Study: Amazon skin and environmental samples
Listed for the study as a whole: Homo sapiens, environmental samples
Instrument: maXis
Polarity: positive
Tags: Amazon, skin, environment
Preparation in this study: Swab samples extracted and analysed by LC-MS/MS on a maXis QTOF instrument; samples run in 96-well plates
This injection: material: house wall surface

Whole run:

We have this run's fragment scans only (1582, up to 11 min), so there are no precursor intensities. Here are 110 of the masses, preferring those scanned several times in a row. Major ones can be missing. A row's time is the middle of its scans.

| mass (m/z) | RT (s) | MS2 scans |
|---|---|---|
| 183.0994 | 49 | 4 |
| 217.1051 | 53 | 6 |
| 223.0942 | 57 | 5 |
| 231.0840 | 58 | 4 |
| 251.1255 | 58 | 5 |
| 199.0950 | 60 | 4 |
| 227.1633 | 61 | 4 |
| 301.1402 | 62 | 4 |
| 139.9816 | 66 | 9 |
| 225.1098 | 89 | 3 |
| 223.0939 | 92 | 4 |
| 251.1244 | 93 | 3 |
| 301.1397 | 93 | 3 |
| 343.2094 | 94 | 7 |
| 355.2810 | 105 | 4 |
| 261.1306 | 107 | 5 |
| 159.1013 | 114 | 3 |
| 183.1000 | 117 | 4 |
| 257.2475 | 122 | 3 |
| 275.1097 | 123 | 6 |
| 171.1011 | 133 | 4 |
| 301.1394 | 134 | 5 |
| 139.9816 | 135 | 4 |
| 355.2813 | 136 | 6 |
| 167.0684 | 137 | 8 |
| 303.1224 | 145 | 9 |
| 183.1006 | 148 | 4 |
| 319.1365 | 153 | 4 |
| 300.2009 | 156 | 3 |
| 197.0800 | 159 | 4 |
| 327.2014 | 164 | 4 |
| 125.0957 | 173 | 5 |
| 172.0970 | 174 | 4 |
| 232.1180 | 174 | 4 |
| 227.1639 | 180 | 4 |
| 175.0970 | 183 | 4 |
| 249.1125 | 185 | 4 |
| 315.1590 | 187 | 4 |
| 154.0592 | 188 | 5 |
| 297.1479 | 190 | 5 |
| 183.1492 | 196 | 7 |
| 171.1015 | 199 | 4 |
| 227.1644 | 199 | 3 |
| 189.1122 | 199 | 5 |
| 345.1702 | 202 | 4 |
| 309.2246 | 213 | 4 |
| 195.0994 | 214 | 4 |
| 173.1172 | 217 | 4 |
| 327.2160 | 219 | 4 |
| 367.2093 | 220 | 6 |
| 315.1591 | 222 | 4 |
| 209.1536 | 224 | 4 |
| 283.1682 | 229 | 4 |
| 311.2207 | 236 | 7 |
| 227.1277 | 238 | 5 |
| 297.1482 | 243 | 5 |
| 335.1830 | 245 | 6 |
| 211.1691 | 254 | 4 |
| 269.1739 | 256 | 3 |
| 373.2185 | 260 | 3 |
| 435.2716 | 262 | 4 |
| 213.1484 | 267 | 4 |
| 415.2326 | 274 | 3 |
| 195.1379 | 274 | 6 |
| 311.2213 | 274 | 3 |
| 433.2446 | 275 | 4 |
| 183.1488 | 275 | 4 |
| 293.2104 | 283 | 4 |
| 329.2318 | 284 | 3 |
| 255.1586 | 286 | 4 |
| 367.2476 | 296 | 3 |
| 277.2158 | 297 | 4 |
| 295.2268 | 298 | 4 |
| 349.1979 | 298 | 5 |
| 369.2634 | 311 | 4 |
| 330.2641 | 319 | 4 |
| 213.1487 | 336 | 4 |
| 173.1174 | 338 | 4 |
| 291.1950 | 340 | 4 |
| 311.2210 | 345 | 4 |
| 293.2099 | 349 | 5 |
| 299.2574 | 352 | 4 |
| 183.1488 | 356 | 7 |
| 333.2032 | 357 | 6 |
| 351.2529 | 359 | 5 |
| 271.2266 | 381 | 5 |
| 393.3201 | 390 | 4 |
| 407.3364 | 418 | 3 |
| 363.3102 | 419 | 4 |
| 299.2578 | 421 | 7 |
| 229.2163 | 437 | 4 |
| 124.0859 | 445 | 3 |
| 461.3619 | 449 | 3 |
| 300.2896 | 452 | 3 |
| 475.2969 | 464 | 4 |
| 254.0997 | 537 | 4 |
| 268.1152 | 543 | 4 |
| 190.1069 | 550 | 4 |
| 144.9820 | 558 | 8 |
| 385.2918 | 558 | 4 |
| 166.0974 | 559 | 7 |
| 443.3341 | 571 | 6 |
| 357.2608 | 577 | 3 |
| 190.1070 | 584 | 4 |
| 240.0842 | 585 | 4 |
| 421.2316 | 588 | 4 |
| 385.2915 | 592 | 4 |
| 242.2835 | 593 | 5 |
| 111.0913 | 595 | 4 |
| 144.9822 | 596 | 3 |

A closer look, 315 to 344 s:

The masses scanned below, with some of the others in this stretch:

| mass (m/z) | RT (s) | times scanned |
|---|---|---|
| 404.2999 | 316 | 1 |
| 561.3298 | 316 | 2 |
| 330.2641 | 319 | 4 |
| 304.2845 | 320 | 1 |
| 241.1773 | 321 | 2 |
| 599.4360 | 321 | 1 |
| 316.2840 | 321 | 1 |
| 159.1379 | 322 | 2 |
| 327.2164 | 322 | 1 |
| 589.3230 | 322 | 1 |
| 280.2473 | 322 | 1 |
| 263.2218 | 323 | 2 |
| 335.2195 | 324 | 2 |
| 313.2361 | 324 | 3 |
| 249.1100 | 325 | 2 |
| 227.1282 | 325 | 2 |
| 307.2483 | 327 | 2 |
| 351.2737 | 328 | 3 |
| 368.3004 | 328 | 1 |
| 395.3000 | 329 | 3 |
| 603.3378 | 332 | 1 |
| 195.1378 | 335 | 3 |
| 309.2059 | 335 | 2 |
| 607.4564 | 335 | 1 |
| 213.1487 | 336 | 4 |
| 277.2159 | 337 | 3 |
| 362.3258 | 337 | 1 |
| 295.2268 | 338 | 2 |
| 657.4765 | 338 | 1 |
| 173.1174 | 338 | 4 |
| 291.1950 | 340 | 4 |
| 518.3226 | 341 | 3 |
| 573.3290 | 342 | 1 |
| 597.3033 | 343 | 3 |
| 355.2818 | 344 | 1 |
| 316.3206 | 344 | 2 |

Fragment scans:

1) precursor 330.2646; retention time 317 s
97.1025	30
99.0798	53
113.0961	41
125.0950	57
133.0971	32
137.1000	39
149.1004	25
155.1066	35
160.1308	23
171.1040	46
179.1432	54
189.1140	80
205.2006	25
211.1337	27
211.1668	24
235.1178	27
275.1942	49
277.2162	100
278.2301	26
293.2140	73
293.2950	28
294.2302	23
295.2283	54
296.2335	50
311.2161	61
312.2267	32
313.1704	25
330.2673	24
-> Composition C18H36NO4+; not identified further.

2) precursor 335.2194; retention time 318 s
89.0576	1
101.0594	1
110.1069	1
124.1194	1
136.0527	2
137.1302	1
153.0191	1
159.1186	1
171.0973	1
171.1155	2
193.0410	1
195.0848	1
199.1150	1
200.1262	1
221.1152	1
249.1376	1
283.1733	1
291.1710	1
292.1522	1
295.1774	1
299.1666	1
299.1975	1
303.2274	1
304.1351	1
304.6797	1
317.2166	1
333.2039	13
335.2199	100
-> Likely formula C18H32O4 ([M+Na]+, ion C18H32NaO4+).

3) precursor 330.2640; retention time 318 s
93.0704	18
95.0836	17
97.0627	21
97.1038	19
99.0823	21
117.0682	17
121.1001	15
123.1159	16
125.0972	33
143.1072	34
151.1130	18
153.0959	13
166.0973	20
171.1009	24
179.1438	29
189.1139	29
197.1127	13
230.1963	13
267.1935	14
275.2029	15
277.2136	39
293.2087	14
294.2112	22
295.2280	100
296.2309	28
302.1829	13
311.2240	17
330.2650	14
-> Elutes with scan 2, and the two masses fit one molecule, C18H32O4, as [M+Na]+ there and [M+NH4]+ here. The ion is then C18H36NO4+.

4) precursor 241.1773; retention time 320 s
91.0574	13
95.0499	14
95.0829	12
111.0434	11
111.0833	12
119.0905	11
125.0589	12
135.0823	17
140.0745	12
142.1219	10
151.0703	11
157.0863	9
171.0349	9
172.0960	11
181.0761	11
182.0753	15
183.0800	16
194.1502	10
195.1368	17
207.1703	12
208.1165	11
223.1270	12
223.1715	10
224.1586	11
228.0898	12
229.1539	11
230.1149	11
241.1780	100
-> Tentative composition C12H26NaO3+. A better scan would help confirm this. Much of the strong signal is not assigned to this ion.

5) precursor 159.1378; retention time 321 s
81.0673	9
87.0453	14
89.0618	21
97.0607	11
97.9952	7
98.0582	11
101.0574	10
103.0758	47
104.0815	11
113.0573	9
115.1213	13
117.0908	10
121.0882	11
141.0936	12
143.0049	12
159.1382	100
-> Likely formula C9H18O2 ([M+H]+, ion C9H19O2+).

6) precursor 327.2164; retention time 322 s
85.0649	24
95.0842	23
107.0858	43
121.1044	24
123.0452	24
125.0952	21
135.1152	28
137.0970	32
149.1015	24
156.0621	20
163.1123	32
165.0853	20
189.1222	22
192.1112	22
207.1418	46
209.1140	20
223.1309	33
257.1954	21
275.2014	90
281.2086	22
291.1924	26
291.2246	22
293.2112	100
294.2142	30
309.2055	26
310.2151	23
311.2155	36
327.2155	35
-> Tentative composition C18H31O5+.

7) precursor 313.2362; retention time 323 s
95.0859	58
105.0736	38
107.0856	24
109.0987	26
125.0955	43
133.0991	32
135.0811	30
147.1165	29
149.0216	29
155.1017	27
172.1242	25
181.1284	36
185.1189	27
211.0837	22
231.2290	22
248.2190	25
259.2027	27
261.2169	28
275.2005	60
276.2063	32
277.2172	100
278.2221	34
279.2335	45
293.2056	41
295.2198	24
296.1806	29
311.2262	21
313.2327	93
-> Losses from the precursor: 3 H2O to 259.2027. Low-mass fragments fit 107.0856 C8H11+, 95.0859 C7H11+. Ranked ion formulas (unconfirmed): C18H33O4+ 0.12. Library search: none.

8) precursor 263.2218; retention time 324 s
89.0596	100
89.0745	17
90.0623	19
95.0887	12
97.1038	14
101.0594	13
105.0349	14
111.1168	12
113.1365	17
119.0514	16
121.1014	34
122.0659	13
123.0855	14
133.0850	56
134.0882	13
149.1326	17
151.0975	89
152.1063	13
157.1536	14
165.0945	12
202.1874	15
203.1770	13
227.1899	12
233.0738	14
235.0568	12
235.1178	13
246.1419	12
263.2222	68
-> Likely formula C14H30O4 ([M+H]+, ion C14H31O4+). Much of the strong signal is not assigned to this ion.

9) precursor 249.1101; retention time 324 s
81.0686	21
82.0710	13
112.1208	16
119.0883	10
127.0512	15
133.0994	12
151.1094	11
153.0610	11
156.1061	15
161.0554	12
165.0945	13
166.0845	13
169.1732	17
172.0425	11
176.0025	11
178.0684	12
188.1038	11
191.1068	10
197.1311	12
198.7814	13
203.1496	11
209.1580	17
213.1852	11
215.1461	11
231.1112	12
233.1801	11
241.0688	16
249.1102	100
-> Tentative composition C12H18NaO4+. Much of the strong signal is not assigned to this ion.

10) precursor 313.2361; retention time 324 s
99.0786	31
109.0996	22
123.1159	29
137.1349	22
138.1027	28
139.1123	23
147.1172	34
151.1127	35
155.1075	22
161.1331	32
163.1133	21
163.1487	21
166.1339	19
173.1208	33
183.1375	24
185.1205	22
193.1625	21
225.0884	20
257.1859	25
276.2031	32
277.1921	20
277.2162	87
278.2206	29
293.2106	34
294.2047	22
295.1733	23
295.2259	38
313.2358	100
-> Tentative composition C18H33O4+.

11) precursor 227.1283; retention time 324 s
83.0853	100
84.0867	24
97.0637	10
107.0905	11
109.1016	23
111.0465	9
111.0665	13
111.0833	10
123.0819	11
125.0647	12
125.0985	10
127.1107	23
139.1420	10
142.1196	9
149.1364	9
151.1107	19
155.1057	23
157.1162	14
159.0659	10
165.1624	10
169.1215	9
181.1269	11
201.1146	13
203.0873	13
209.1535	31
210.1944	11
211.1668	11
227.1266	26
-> Likely formula C12H18O4 ([M+H]+, ion C12H19O4+).

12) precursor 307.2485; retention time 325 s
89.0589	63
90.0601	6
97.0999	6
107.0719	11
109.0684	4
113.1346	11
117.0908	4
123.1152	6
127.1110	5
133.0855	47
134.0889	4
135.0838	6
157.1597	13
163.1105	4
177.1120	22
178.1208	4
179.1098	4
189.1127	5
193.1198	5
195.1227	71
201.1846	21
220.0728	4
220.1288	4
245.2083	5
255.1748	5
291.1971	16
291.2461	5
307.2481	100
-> [M+H]+ of C16H34O5; best candidate, uncertain: CCCCCCCCOCCOCCOCCOCCO. Likely class: Organooxygen compounds.
Peak formulas, by exact mass:
- 89.0589 C4H9O2+
- 117.0908 C6H13O2+ (C10H22O3 lost)
- 127.1110 C8H15O+
- 133.0855 C6H13O3+ (C10H22O2 lost)
- 157.1597 C10H21O+ (C6H14O4 lost)
- 177.1120 C8H17O4+ (C8H18O lost)
- 195.1227 C8H19O5+ (C8H16 lost)
- 201.1846 C12H25O2+ (C4H10O3 lost)
- 307.2481 precursor
Structure candidates for C16H34O5 [M+H]+, most likely first:
- CCCCCCCCOCCOCCOCCOCCO (0.55)
- other (0.45)

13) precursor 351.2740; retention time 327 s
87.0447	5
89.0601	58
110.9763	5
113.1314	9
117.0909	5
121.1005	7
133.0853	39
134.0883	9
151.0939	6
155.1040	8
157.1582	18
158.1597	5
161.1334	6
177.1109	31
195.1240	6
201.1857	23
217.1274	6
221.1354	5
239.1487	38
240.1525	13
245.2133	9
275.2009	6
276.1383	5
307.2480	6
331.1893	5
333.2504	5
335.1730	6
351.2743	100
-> Likely formula C18H38O6 ([M+H]+, ion C18H39O6+). Likely class: Organooxygen compounds.
Peak formulas, by exact mass:
- 87.0447 C4H7O2+
- 89.0601 C4H9O2+
- 117.0909 C6H13O2+
- 121.1005 C9H13+
- 133.0853 C6H13O3+
- 157.1582 C10H21O+ (C8H18O5 lost)
- 161.1334 C12H17+
- 195.1240 C8H19O5+ (C10H20O lost)
- 201.1857 C12H25O2+ (C6H14O4 lost)
- 239.1487 C10H23O6+ (C8H16 lost)
- 307.2480 C16H35O5+ (C2H4O lost)
- 351.2743 precursor
Structure candidates for C18H38O6 [M+H]+, most likely first:
- 3,6,9,12,15-Pentaoxatricosan-1-ol, CCCCCCCCOCCOCCOCCOCCOCCO (0.27)
- other (0.73)

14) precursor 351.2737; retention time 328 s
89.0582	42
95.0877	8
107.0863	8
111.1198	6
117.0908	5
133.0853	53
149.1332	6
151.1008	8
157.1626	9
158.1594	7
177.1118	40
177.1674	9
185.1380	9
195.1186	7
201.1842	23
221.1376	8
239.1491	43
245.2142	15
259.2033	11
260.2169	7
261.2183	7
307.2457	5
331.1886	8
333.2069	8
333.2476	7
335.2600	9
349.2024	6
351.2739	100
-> Tentative composition C18H39O6+. A better scan would help confirm this.

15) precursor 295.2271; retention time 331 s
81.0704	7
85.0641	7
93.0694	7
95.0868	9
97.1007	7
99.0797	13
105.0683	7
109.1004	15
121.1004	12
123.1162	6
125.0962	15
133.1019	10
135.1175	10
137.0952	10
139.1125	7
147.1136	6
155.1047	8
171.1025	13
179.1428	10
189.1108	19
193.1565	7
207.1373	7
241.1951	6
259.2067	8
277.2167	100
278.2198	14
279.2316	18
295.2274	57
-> Composition C18H31O3+; not identified further.
Peak formulas, by exact mass:
- 81.0704 C6H9+
- 85.0641 C5H9O+
- 93.0694 C7H9+
- 97.1007 C7H13+ (C11H18O3 lost)
- 99.0797 C6H11O+ (C12H20O2 lost)
- 109.1004 C8H13+ (C10H18O3 lost)
- 121.1004 C9H13+ (C9H18O3 lost)
- 123.1162 C9H15+ (C9H16O3 lost)
- 125.0962 C8H13O+ (C10H18O2 lost)
- 133.1019 C10H13+ (C8H18O3 lost)
- 135.1175 C10H15+ (C8H16O3 lost)
- 137.0952 C9H13O+ (C9H18O2 lost)
- 139.1125 C9H15O+ (C9H16O2 lost)
- 171.1025 C9H15O3+ (C9H16 lost)
- 179.1428 C12H19O+ (C6H12O2 lost)
- 207.1373 C13H19O2+ (C5H12O lost)
- 241.1951 C18H25+ (3 H2O lost)
- 259.2067 C18H27O+ (2 H2O lost)
- 277.2167 C18H29O2+ (H2O lost)
- 295.2274 precursor

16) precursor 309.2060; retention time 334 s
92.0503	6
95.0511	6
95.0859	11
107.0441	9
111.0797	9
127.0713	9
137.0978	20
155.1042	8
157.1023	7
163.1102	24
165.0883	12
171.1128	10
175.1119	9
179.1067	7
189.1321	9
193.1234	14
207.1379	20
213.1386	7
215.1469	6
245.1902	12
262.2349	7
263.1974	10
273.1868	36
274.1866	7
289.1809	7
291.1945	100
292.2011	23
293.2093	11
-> Composition C18H29O4+; not identified further.
Peak formulas, by exact mass:
- 95.0859 C7H11+
- 111.0797 C7H11O+ (C11H18O3 lost)
- 175.1119 C12H15O+ (C6H14O3 lost)
- 179.1067 C11H15O2+ (C7H14O2 lost)
- 193.1234 C12H17O2+ (C6H12O2 lost)
- 207.1379 C13H19O2+ (C5H10O2 lost)
- 245.1902 C17H25O+ (CH2O2 + H2O lost)
- 291.1945 C18H27O3+ (H2O lost)

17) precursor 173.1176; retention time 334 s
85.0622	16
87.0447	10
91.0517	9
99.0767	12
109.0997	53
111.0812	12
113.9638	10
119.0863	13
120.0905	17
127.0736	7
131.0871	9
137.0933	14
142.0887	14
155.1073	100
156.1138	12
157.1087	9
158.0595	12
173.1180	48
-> Likely formula C9H16O3 ([M+H]+, ion C9H17O3+).
Peak formulas, by exact mass:
- 87.0447 C4H7O2+ (C5H10O lost)
- 111.0812 C7H11O+ (C2H6O2 lost)
- 119.0863 C9H11+ (3 H2O lost)
- 155.1073 C9H15O2+ (H2O lost)
- 173.1180 precursor
Structure candidates for C9H16O3 [M+H]+, most likely first:
- 5-[(2S)-1-hydroxypropan-2-yl]-3,4-dimethyloxolan-2-one, CC(CO)C1OC(=O)C(C)C1C (0.11)
- other (0.89)

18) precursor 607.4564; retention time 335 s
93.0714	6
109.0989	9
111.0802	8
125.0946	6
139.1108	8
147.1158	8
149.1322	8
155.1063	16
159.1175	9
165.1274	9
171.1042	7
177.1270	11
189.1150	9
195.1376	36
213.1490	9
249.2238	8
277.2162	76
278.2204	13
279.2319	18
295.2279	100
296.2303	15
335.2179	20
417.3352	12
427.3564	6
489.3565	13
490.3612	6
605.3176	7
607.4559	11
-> Low-mass fragments fit 159.1175 C12H15+, 149.1322 C11H17+. Ranked ion formulas (unconfirmed): C34H64NaO7+ 0.11. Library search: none.

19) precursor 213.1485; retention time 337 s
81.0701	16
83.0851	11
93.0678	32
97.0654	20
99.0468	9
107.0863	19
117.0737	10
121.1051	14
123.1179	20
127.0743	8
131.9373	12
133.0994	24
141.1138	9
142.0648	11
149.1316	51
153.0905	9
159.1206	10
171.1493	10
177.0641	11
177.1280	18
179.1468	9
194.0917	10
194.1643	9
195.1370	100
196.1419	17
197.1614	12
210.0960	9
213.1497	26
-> Composition C12H21O3+; not identified further.
Peak formulas, by exact mass:
- 81.0701 C6H9+ (C6H12O3 lost)
- 83.0851 C6H11+ (C6H10O3 lost)
- 97.0654 C6H9O+ (C6H12O2 lost)
- 107.0863 C8H11+ (C4H10O3 lost)
- 123.1179 C9H15+ (C3H6O3 lost)
- 127.0743 C7H11O2+ (C5H10O lost)
- 149.1316 C11H17+ (CH2O2 + H2O lost)
- 153.0905 C9H13O2+ (C3H8O lost)
- 177.1280 C12H17O+ (2 H2O lost)
- 195.1370 C12H19O2+ (H2O lost)
- 213.1497 precursor

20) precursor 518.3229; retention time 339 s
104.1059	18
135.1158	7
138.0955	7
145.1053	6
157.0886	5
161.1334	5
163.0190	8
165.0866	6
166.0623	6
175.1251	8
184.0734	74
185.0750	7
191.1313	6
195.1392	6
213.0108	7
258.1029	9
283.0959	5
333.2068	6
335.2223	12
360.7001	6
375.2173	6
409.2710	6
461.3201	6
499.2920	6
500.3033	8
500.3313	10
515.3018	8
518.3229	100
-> Fragments are those of a lysophosphatidylcholine. Mass fits LPC 18:3, C26H48NO7P, as [M+H]+.
Peak formulas, by exact mass:
- 104.1059 C5H14NO+
- 161.1334 C12H17+
- 166.0623 C5H13NO3P+
- 184.0734 C5H15NO4P+
- 195.1392 C12H19O2+
- 335.2223 C20H31O4+
- 409.2710 C20H42O6P+ (C6H7NO lost)
- 518.3229 precursor

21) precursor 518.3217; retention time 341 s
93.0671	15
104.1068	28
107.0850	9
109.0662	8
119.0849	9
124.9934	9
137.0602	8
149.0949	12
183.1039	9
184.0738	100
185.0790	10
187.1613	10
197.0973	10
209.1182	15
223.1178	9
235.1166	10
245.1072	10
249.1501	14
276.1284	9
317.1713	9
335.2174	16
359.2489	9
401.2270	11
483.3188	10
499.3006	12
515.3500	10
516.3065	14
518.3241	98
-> [M+H]+ of LPC 18:3, C26H48NO7P (rule-based lipid annotation).
Peak formulas, by exact mass:
- 104.1068 C5H14NO+
- 107.0850 C8H11+
- 119.0849 C9H11+
- 137.0602 C8H9O2+
- 184.0738 C5H15NO4P+
- 197.0973 C14H13O+
- 209.1182 C12H17O3+
- 249.1501 C15H21O3+
- 317.1713 C12H30O7P+
- 518.3241 precursor

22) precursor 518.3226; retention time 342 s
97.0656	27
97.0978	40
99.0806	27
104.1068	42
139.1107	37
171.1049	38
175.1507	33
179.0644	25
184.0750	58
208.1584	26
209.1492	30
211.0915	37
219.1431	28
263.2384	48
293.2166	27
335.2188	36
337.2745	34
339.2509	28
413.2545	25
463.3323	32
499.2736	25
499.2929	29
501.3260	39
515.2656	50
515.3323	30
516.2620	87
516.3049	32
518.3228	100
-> [M+H]+ of LPC 18:3, C26H48NO7P (rule-based lipid annotation).
Peak formulas, by exact mass:
- 97.0656 C6H9O+
- 99.0806 C6H11O+
- 104.1068 C5H14NO+
- 171.1049 C12H13N+•
- 184.0750 C12H10NO+
- 263.2384 C18H31O+
- 337.2745 C21H37O3+ (C5H12NO4P lost)
- 339.2509 C20H35O4+ (C6H14NO3P lost)
- 518.3228 precursor

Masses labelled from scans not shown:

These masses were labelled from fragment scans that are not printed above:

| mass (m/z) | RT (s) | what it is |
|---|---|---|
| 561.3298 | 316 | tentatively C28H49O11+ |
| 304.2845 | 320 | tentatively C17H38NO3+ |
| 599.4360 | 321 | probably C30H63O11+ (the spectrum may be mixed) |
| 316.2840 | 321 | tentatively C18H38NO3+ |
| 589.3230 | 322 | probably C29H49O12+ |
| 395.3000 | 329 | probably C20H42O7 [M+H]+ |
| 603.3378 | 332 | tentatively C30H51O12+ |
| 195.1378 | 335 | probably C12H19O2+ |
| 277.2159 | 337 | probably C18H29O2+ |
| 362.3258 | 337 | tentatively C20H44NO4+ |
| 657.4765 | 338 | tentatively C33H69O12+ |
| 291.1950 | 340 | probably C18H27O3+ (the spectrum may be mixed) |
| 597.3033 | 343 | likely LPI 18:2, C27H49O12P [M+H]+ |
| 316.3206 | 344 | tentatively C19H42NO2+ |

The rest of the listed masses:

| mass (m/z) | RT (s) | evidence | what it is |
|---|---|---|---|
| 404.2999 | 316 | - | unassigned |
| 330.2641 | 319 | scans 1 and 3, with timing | probably [M+NH4]+ of the molecule that gives 335.2195 (C18H32O4) |
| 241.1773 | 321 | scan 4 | tentatively C12H26NaO3+ (the spectrum may be mixed) |
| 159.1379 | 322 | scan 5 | probably C9H18O2 [M+H]+ |
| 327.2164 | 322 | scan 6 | tentatively C18H31O5+ |
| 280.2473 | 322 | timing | probably [M+NH4]+ of the molecule that gives 263.2218 (C14H30O4) |
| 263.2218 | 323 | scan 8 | probably C14H30O4 [M+H]+ (the spectrum may be mixed) |
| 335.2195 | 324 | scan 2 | probably C18H32O4 [M+Na]+ |
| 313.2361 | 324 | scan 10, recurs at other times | tentatively C18H33O4+ (perhaps background, or a peak's tail) |
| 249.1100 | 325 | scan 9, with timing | probably [M+Na]+ of the molecule that gives 227.1282 (C12H18O4) |
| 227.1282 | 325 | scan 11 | probably C12H18O4 [M+H]+ |
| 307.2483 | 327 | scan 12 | tentatively CCCCCCCCOCCOCCOCCOCCO, C16H34O5 [M+H]+, usually a lab contaminant |
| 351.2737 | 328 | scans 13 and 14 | probably C18H38O6 [M+H]+ |
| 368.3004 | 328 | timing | probably [M+NH4]+ of the molecule that gives 351.2737 (C18H38O6) |
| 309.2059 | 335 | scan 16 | C18H29O4+ |
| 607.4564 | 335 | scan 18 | unassigned |
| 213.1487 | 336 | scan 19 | C12H21O3+ |
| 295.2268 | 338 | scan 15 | C18H31O3+ |
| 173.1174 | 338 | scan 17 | probably C9H16O3 [M+H]+ |
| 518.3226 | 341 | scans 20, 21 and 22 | LPC 18:3, C26H48NO7P [M+H]+ |
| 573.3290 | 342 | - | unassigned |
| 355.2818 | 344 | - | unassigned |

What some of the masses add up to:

- At 323 s, 2 masses probably come from one molecule, C14H30O4: 263.2218 [M+H]+ and 280.2473 [M+NH4]+.
- At 324 s, 2 masses probably come from one molecule, C18H32O4: 335.2195 [M+Na]+ and 330.2641 [M+NH4]+.
- At 325 s, 2 masses probably come from one molecule, C12H18O4: 227.1282 [M+H]+ and 249.1100 [M+Na]+.
- At 328 s, 2 masses probably come from one molecule, C18H38O6: 351.2737 [M+H]+ and 368.3004 [M+NH4]+.